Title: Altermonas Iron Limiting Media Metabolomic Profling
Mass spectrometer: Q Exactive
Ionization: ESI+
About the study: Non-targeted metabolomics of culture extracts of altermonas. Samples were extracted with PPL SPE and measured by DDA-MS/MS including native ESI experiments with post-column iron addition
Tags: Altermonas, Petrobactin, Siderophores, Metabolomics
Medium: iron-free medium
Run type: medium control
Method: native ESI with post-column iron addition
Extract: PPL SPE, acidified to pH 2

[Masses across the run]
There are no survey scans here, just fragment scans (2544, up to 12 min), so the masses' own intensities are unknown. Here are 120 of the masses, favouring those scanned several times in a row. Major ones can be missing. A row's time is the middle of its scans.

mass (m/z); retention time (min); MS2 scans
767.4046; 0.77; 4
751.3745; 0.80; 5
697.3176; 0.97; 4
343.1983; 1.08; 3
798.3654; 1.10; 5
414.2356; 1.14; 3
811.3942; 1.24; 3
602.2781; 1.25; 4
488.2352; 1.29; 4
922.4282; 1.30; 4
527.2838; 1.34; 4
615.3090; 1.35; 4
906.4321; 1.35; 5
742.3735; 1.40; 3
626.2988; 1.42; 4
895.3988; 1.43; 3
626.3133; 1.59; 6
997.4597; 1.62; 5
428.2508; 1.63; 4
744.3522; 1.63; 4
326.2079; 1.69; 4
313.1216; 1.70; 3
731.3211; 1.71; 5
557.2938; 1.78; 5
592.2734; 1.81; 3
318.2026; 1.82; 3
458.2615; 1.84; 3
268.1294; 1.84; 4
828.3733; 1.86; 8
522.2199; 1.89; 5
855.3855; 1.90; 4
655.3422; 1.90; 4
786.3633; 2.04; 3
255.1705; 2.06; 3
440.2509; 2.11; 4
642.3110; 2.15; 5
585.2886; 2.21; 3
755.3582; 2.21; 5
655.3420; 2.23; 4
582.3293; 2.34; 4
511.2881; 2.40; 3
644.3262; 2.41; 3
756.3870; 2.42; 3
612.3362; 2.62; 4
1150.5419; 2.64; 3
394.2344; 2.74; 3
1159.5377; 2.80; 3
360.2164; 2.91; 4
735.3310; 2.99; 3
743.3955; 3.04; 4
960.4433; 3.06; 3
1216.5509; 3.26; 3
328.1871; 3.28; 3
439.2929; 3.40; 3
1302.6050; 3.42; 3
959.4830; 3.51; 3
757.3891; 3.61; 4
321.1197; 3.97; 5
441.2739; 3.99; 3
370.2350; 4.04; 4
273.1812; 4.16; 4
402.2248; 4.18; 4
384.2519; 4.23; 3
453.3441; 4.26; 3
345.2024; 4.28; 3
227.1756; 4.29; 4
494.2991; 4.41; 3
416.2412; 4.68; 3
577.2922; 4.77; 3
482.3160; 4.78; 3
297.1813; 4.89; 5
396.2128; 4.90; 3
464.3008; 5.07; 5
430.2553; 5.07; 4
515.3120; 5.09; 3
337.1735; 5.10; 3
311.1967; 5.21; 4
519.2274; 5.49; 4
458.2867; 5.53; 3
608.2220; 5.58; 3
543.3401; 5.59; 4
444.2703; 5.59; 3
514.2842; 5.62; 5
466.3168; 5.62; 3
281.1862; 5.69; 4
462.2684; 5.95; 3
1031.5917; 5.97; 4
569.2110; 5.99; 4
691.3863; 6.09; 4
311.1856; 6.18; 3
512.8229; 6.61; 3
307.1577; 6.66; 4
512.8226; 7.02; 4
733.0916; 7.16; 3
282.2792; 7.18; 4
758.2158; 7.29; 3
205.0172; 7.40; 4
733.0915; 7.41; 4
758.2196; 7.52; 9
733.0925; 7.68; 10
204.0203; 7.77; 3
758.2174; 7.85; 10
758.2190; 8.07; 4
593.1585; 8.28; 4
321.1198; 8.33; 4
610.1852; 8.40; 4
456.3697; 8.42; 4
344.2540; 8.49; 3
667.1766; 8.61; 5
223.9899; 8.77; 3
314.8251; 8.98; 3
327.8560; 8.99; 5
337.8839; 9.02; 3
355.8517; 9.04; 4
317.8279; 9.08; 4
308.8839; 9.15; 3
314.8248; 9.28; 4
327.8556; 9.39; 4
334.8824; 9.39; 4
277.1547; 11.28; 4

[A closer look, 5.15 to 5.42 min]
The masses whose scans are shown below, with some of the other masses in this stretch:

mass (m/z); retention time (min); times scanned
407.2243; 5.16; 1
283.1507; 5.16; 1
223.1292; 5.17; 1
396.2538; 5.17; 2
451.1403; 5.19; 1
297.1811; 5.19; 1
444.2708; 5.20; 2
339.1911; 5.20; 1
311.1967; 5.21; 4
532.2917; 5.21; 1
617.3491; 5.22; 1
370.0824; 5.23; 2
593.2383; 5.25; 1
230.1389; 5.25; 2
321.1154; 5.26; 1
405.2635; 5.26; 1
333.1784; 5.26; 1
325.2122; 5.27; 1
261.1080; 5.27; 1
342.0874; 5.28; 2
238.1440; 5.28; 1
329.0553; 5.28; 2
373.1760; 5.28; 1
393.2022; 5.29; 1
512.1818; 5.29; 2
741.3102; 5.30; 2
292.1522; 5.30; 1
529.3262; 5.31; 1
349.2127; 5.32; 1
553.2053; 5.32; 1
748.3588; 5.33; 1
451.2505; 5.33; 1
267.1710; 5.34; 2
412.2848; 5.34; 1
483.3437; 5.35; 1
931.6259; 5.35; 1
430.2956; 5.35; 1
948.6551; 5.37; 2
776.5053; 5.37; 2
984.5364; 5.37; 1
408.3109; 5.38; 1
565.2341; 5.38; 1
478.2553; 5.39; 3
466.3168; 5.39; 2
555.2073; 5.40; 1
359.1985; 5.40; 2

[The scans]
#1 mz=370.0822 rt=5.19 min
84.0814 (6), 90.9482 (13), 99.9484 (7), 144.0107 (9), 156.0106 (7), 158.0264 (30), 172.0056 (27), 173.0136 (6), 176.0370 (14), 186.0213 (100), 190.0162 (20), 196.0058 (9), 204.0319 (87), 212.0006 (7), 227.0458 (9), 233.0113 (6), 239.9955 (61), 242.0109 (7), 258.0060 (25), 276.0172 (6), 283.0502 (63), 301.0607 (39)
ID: Reads as iron adduct ion (FeC14H22N2O6+). Confidence 0.88.

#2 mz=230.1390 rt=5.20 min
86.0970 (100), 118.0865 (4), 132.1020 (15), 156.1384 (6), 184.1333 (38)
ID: Likely formula C11H19NO4 ([M+H]+, ion C11H20NO4+). Confidence 0.98. Class: Carboxylic acids and derivatives.
Peak formulas, by exact mass:
184.1333: C10H18NO2+ (CH2O2 lost)
156.1384: C9H18NO+ (C2H2O3 lost)
132.1020: C6H14NO2+ (C5H6O2 lost)
86.0970: C5H12N+

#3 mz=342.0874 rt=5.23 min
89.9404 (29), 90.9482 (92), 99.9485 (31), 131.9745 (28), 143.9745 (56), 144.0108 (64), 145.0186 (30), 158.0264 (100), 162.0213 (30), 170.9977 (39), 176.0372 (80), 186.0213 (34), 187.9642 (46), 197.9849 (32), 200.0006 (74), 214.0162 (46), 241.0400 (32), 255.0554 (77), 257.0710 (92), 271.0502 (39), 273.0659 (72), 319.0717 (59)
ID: Reads as iron adduct ion (FeC13H22N2O5+). Confidence 0.80.

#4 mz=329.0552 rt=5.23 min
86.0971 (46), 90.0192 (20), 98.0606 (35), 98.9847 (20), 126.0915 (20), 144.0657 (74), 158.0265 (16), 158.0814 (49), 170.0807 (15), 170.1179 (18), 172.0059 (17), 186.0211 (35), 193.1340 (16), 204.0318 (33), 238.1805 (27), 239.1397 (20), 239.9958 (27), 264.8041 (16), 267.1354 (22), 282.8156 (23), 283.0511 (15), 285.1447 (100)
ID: Fragments with one fitting formula: 158.0814 C7H12NO3+, 144.0657 C6H10NO3+, 126.0915 C7H12NO+, 98.0606 C5H8NO+, 86.0971 C5H12N+. No confident formula. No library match.

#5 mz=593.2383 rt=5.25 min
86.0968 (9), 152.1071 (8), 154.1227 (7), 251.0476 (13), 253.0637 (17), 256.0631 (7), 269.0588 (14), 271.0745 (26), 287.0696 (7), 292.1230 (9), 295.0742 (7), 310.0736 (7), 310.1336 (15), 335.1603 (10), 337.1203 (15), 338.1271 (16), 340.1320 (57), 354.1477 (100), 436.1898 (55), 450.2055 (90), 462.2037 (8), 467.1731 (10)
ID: Fragments with one fitting formula: 152.1071 C9H14NO+, 86.0968 C5H12N+. No confident formula. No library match.

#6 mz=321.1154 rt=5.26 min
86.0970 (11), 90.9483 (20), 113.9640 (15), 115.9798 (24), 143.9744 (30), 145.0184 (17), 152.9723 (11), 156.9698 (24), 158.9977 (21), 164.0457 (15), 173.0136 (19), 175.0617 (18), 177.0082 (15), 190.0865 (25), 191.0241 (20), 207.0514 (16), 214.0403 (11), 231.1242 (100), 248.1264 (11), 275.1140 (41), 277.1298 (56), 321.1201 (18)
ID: Reads as iron adduct ion (FeC16H25O3+). Confidence 0.69.

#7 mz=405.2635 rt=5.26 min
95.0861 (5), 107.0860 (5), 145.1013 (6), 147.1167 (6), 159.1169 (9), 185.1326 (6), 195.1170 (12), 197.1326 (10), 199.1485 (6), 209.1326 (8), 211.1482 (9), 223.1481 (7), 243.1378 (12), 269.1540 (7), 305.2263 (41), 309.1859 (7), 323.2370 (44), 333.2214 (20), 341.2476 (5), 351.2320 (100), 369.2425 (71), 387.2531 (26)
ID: C24H36O5, seen as [M+H]+. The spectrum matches 3a-7,12-diketo-cholanic-acid, C1(=O)CC2CC(O)CCC2(C)C2CC(=O)C3(C)C(C(C)CCC(=O)O)CCC3C12 (MSI level 2). Regioisomers cannot be ruled out by MS2. (Steroids and steroid derivatives).
Peak formulas, by exact mass:
387.2531: C24H35O4+ (H2O lost)
369.2425: C24H33O3+ (2 H2O lost)
351.2320: C24H31O2+ (3 H2O lost)
341.2476: C23H33O2+ (CH2O2 + H2O lost)
333.2214: C24H29O+
323.2370: C23H31O+
309.1859: C21H25O2+
305.2263: C23H29+
243.1378: C16H19O2+
211.1482: C16H19+
209.1326: C16H17+
199.1485: C15H19+
197.1326: C15H17+
195.1170: C15H15+
185.1326: C14H17+
159.1169: C12H15+
147.1167: C11H15+
145.1013: C11H13+
107.0860: C8H11+
95.0861: C7H11+

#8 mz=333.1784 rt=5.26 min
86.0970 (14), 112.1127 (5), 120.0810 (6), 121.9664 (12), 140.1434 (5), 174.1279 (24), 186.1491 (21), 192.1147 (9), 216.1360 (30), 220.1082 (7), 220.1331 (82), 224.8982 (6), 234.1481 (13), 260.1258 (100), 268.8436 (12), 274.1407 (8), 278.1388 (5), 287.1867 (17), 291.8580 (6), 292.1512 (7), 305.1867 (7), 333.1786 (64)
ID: The ion is C16H26N2NaO4+. Another ion of the same compound would help confirm this. Confidence 0.96.
Peak formulas, by exact mass:
333.1786: C16H26N2NaO4+ (precursor)
292.1512: C14H23NNaO4+ (C2H3N lost)
278.1388: C15H20NO4+
274.1407: C14H21NNaO3+ (C2H5NO lost)
260.1258: C13H19NNaO3+ (C3H7NO lost)
234.1481: C14H20NO2+ (C2H6NNaO2 lost)
220.1331: C13H18NO2+
216.1360: C12H19NNaO+
186.1491: C10H20NO2+
174.1279: C12H16N+
140.1434: C9H18N+
120.0810: C8H10N+
112.1127: C7H14N+
86.0970: C5H12N+

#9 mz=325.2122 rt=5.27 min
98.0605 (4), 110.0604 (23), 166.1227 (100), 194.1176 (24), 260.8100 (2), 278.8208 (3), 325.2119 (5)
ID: The ion is C17H29N2O4+. Confidence 0.99. Class: Carboxylic acids and derivatives.
Peak formulas, by exact mass:
325.2119: C17H29N2O4+ (precursor)
194.1176: C11H16NO2+
166.1227: C10H16NO+
110.0604: C6H8NO+
98.0605: C5H8NO+

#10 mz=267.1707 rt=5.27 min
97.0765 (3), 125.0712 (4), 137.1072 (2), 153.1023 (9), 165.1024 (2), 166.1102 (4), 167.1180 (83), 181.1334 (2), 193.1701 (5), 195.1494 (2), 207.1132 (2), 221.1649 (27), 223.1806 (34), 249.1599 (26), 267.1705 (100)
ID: The ion is C14H23N2O3+. Confidence 0.99. Class: Diazines.
Peak formulas, by exact mass:
267.1705: C14H23N2O3+ (precursor)
249.1599: C14H21N2O2+ (H2O lost)
223.1806: C13H23N2O+ (CO2 lost)
221.1649: C13H21N2O+ (CH2O2 lost)
193.1701: C12H21N2+ (C2H2O3 lost)
167.1180: C9H15N2O+
153.1023: C8H13N2O+
125.0712: C6H9N2O+

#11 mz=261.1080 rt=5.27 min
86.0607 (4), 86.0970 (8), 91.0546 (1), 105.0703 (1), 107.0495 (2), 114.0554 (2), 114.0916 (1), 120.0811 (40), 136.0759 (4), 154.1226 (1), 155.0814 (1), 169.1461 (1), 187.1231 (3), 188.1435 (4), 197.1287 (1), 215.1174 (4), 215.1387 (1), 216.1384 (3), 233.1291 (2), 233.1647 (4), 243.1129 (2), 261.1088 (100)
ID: Fragments with one fitting formula: 86.0970 C5H12N+, 86.0607 C4H8NO+. Tentative formulas, best first: C10H17N2O6+ 0.21. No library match.

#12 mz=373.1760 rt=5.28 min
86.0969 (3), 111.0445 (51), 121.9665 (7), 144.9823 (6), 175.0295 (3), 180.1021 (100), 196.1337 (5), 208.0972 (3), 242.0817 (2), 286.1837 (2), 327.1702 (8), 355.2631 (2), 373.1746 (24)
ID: Likely formula C20H24N2O5 ([M+H]+, ion C20H25N2O5+). Confidence 0.96. Class: Carboxylic acids and derivatives.
Ranked candidates for C20H24N2O5 [M+H]+:
O=C(O)C(Cc1ccccc1)NC(=O)C1CCCN1Cc1ccc(CO)o1 (in silico), p=0.22
something else, p=0.78
Peak formulas, by exact mass:
373.1746: C20H25N2O5+ (precursor)
327.1702: C19H23N2O3+ (CH2O2 lost)
196.1337: C11H18NO2+
180.1021: C10H14NO2+
111.0445: C6H7O2+

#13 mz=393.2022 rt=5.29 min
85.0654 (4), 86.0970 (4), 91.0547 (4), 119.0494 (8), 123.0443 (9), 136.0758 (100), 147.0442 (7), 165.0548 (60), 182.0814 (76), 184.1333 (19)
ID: Likely formula C20H28N2O6 ([M+H]+, ion C20H29N2O6+). Confidence 0.89. Class: Carboxylic acids and derivatives.
Peak formulas, by exact mass:
184.1333: C10H18NO2+
182.0814: C9H12NO3+
165.0548: C9H9O3+
147.0442: C9H7O2+
136.0758: C8H10NO+
123.0443: C7H7O2+
119.0494: C8H7O+

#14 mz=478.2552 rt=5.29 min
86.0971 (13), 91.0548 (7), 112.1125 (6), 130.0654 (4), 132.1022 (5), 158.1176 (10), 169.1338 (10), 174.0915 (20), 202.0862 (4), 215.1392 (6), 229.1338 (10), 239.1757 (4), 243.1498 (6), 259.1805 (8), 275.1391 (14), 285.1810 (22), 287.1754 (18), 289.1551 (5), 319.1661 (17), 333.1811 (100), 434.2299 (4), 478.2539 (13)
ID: Tentative composition C24H36N3O7+. Confidence 0.69.
Peak formulas, by exact mass:
478.2539: C24H36N3O7+ (precursor)
333.1811: C18H25N2O4+
319.1661: C17H23N2O4+
289.1551: C16H21N2O3+
287.1754: C17H23N2O2+
285.1810: C14H25N2O4+
275.1391: C15H19N2O3+
259.1805: C16H23N2O+
243.1498: C15H19N2O+
229.1338: C14H17N2O+
215.1392: C10H19N2O3+
202.0862: C12H12NO2+
174.0915: C11H12NO+
169.1338: C9H17N2O+
158.1176: C8H16NO2+
132.1022: C6H14NO2+
112.1125: C7H14N+
91.0548: C7H7+
86.0971: C5H12N+

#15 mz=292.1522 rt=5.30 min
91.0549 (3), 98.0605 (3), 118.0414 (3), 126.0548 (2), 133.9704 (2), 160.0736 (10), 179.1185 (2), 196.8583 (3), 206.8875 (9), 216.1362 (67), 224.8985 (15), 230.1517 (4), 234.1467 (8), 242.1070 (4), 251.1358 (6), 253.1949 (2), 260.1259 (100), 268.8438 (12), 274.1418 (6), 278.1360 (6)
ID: Likely formula C14H23NO4 ([M+Na]+, ion C14H23NNaO4+). Confidence 0.84.
Peak formulas, by exact mass:
278.1360: C13H21NNaO4+ (CH2 lost)
274.1418: C14H21NNaO3+ (H2O lost)
260.1259: C13H19NNaO3+ (CH4O lost)
234.1467: C12H21NNaO2+ (C2H2O2 lost)
230.1517: C13H21NNaO+ (CH2O3 lost)
216.1362: C12H19NNaO+ (C2H4O3 lost)
160.0736: C8H11NNaO+

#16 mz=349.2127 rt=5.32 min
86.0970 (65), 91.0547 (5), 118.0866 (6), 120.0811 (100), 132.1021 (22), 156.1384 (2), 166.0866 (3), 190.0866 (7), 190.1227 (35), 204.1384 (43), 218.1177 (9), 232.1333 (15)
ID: Likely formula C19H28N2O4 ([M+H]+, ion C19H29N2O4+). Confidence 1.00. Class: Carboxylic acids and derivatives.
Peak formulas, by exact mass:
232.1333: C14H18NO2+
218.1177: C13H16NO2+
204.1384: C13H18NO+
190.1227: C12H16NO+
190.0866: C11H12NO2+
132.1021: C6H14NO2+
120.0811: C8H10N+
118.0866: C5H12NO2+
91.0547: C7H7+
86.0970: C5H12N+

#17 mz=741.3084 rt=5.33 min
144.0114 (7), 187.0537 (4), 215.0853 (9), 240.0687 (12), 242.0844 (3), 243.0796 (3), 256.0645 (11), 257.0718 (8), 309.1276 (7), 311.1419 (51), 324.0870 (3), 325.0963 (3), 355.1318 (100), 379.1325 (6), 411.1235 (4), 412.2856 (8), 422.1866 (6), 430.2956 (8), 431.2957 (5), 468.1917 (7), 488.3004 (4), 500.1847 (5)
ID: Tentative formulas, best first: C34H49N2O16+ 0.13. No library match.

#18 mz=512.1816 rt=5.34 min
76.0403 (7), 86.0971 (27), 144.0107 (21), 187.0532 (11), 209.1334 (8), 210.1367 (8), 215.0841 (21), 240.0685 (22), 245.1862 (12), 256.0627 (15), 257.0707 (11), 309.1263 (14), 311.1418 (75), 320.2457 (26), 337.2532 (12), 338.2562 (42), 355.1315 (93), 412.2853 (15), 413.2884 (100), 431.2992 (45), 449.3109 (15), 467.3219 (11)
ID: Fragments with one fitting formula: 86.0971 C5H12N+. No confident formula. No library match.

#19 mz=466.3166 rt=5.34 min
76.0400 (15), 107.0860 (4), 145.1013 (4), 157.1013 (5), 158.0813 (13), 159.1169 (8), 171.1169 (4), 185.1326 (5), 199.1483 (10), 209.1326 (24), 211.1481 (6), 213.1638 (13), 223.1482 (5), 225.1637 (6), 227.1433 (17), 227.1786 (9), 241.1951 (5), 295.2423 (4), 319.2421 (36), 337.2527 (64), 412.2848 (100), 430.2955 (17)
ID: C26H43NO6, seen as [M+H]+. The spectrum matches glycocholic acid, C1C(O)C2C(CC(O)C3(C)C(C(C)CCC(=O)NCC(=O)O)CCC23)C2(C)CCC(O)CC12 (MSI level 2). Belongs to Steroids and steroid derivatives.
Peak formulas, by exact mass:
430.2955: C26H40NO4+ (2 H2O lost)
412.2848: C26H38NO3+ (3 H2O lost)
337.2527: C24H33O+
319.2421: C24H31+
241.1951: C18H25+
227.1786: C17H23+
227.1433: C16H19O+
225.1637: C17H21+
223.1482: C17H19+
213.1638: C16H21+
211.1481: C16H19+
209.1326: C16H17+
199.1483: C15H19+
185.1326: C14H17+
171.1169: C13H15+
159.1169: C12H15+
158.0813: C7H12NO3+ from *C(C)CCC(=O)NCC(=O)O
157.1013: C12H13+
145.1013: C11H13+
107.0860: C8H11+
76.0400: C2H6NO2+

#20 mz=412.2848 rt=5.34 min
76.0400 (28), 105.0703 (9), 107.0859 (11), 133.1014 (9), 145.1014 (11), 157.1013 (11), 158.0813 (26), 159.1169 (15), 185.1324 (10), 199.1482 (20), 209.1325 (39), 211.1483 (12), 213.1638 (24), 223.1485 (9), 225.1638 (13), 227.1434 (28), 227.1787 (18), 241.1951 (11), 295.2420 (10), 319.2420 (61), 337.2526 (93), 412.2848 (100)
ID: The ion is C26H38NO3+. Confidence 0.99. Class: Steroids and steroid derivatives.
Peak formulas, by exact mass:
412.2848: C26H38NO3+ (precursor)
337.2526: C24H33O+ (C2H5NO2 lost)
319.2420: C24H31+ (C2H7NO3 lost)
295.2420: C22H31+
241.1951: C18H25+
227.1787: C17H23+
227.1434: C16H19O+
225.1638: C17H21+
223.1485: C17H19+
213.1638: C16H21+
211.1483: C16H19+
209.1325: C16H17+
199.1482: C15H19+
185.1324: C14H17+
159.1169: C12H15+
158.0813: C7H12NO3+
157.1013: C12H13+
145.1014: C11H13+
133.1014: C10H13+
107.0859: C8H11+
105.0703: C8H9+
76.0400: C2H6NO2+

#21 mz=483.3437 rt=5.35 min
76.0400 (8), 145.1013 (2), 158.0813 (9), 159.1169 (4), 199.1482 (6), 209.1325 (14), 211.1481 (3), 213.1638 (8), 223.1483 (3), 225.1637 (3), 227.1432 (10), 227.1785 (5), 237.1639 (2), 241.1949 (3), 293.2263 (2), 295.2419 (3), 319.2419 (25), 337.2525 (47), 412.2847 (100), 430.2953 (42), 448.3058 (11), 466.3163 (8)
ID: Appears at about the same time as scan 19, and together they fit one molecule, C26H43NO6, as [M+H]+ there and [M+NH4]+ here. glycocholic acid, C26H43NO6, [M+NH4]+, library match (level 2). SMILES CC(CCC(=O)NCC(=O)O)C1CCC2C3C(O)CC4CC(O)CCC4(C)C3CC(O)C12C. Belongs to Lipids and lipid-like molecules / Steroids and steroid derivatives.
Peak formulas, by exact mass:
430.2953: C26H40NO4+ (2 H2O + NH3 lost)
412.2847: C26H38NO3+
337.2525: C24H33O+
319.2419: C24H31+
241.1949: C18H25+
237.1639: C18H21+
227.1432: C16H19O+
225.1637: C17H21+
223.1483: C17H19+
213.1638: C16H21+
211.1481: C16H19+
209.1325: C16H17+
199.1482: C15H19+
159.1169: C12H15+
158.0813: C7H12NO3+ from *C(C)CCC(=O)NCC(=O)O
145.1013: C11H13+
76.0400: C2H6NO2+

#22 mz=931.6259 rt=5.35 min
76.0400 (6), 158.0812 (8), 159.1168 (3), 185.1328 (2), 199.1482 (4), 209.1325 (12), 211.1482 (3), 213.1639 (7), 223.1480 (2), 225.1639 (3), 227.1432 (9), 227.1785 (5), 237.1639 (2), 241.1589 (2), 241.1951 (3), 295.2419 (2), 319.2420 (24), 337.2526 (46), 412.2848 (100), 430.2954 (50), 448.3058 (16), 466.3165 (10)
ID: Comes out with scan 19, and the two masses fit one molecule, C26H43NO6, as [M+H]+ there and [2M+H]+ here. That would make the ion C52H87N2O12+.
Peak formulas, by exact mass:
466.3165: C26H44NO6+
448.3058: C26H42NO5+
430.2954: C26H40NO4+
412.2848: C26H38NO3+
337.2526: C24H33O+
319.2420: C24H31+
227.1432: C16H19O+
213.1639: C16H21+
209.1325: C16H17+
199.1482: C15H19+
158.0812: C7H12NO3+
76.0400: C2H6NO2+

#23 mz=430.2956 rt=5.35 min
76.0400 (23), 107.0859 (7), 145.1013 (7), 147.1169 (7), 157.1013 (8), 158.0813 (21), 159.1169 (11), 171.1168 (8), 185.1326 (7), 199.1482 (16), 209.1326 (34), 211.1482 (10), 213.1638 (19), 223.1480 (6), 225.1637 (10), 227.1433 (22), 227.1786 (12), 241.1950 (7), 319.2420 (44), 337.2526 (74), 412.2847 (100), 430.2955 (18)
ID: Elutes with scan 19, and together they fit one molecule, C26H43NO6, as [M+H]+ there and [M+H-2H2O]+ here. So this ion is probably C26H40NO4+.
Peak formulas, by exact mass:
430.2955: C26H40NO4+ (precursor)
412.2847: C26H38NO3+ (H2O lost)
337.2526: C24H33O+ (C2H7NO3 lost)
319.2420: C24H31+
241.1950: C18H25+
227.1786: C17H23+
227.1433: C16H19O+
225.1637: C17H21+
223.1480: C17H19+
213.1638: C16H21+
211.1482: C16H19+
209.1326: C16H17+
199.1482: C15H19+
185.1326: C14H17+
171.1168: C13H15+
159.1169: C12H15+
158.0813: C7H12NO3+
157.1013: C12H13+
147.1169: C11H15+
145.1013: C11H13+
107.0859: C8H11+
76.0400: C2H6NO2+

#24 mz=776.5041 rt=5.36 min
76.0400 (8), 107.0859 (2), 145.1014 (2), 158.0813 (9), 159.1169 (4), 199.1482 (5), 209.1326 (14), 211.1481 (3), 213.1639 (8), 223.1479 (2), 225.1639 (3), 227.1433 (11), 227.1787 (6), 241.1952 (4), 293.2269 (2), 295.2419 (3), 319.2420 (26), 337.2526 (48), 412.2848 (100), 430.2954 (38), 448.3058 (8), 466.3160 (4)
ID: Fragments with one fitting formula: 158.0813 C7H12NO3+, 76.0400 C2H6NO2+. No confident formula. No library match.

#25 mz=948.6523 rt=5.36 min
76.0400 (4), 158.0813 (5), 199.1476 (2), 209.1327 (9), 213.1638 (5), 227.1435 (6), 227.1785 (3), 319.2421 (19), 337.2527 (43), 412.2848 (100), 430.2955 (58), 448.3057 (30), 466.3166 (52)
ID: Elutes with scan 19, and the two masses fit one molecule, C26H43NO6, as [M+H]+ there and [2M+NH4]+ here. Tentatively glycocholic acid, CC(CCC(=O)NCC(=O)O)C1CCC2C3C(O)CC4CC(O)CCC4(C)C3CC(O)C12C (C26H43NO6, [2M+NH4]+). Confidence 0.68. Class: Steroids and steroid derivatives. Another ion of the same compound would help confirm this.
Peak formulas, by exact mass:
466.3166: C26H44NO6+
448.3057: C26H42NO5+
430.2955: C26H40NO4+
412.2848: C26H38NO3+
337.2527: C24H33O+
319.2421: C24H31+
227.1435: C16H19O+
213.1638: C16H21+
209.1327: C16H17+
158.0813: C7H12NO3+
76.0400: C2H6NO2+

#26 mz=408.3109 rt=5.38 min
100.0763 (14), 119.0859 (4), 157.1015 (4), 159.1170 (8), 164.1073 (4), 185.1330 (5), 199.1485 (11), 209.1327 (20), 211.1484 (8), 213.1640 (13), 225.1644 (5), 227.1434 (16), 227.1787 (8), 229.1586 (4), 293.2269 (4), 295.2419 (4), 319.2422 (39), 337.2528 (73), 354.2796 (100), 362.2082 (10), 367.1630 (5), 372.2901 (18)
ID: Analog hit: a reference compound | CC(CCC(=O)OCCN)C1CCC2C3C(O)CC4CC(O)CCC4(C)C3CC(O)C12C | [M+H]+ | delta -44.0262 | -C2H4O. So [M+H]+ of C24H41NO4. The formula is firmer than the structure.
Peak formulas, by exact mass:
372.2901: C24H38NO2+ (2 H2O lost)
354.2796: C24H36NO+ (3 H2O lost)
337.2528: C24H33O+
319.2422: C24H31+
295.2419: C22H31+
293.2269: C22H29+
213.1640: C16H21+
211.1484: C16H19+
209.1327: C16H17+
199.1485: C15H19+
185.1330: C14H17+
159.1170: C12H15+
157.1015: C12H13+
119.0859: C9H11+
100.0763: C5H10NO+

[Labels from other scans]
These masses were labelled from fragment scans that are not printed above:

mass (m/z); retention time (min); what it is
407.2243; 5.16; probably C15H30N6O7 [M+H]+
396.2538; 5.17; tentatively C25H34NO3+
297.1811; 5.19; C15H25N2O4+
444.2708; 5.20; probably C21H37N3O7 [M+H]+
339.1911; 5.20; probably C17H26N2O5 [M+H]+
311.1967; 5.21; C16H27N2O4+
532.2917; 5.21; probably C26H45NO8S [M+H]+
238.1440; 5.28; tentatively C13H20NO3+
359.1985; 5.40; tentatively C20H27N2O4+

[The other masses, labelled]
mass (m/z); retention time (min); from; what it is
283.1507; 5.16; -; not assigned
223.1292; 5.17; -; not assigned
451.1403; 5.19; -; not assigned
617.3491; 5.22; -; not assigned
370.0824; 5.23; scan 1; probably an iron adduct ion
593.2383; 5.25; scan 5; not assigned
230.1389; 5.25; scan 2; probably C11H19NO4 [M+H]+
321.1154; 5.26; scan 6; probably an iron adduct ion
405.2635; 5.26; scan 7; putatively 3a-7,12-diketo-cholanic-acid, C24H36O5 [M+H]+
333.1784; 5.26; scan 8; probably C16H26N2NaO4+
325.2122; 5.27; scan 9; C17H29N2O4+
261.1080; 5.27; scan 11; not assigned
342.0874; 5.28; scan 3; probably an iron adduct ion
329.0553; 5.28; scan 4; not assigned
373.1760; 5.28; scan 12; probably C20H24N2O5 [M+H]+
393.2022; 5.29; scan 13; probably C20H28N2O6 [M+H]+
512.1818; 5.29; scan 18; not assigned
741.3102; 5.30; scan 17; not assigned
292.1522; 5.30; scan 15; probably C14H23NO4 [M+Na]+
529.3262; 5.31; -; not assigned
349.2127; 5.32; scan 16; probably C19H28N2O4 [M+H]+
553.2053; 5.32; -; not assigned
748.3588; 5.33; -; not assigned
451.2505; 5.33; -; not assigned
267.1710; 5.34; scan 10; C14H23N2O3+
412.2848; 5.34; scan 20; C26H38NO3+
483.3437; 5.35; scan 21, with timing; probably [M+NH4]+ of the molecule that gives 466.3168 (putatively glycocholic acid)
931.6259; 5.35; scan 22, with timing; probably [2M+H]+ of the molecule that gives 466.3168 (putatively glycocholic acid)
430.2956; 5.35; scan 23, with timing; probably [M+H-2H2O]+ of the molecule that gives 466.3168 (putatively glycocholic acid)
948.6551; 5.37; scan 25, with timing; probably [2M+NH4]+ of the molecule that gives 466.3168 (putatively glycocholic acid)
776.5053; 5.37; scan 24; not assigned
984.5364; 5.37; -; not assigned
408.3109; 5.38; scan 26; probably C24H41NO4 [M+H]+
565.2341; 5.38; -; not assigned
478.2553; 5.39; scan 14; tentatively C24H36N3O7+
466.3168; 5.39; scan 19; putatively glycocholic acid, C26H43NO6 [M+H]+
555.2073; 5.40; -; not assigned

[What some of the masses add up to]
- At 5.39 min, 5 masses probably come from one molecule, putatively glycocholic acid (C26H43NO6): 466.3168 [M+H]+, 483.3437 [M+NH4]+, 430.2956 [M+H-2H2O]+, 931.6259 [2M+H]+ and 948.6551 [2M+NH4]+.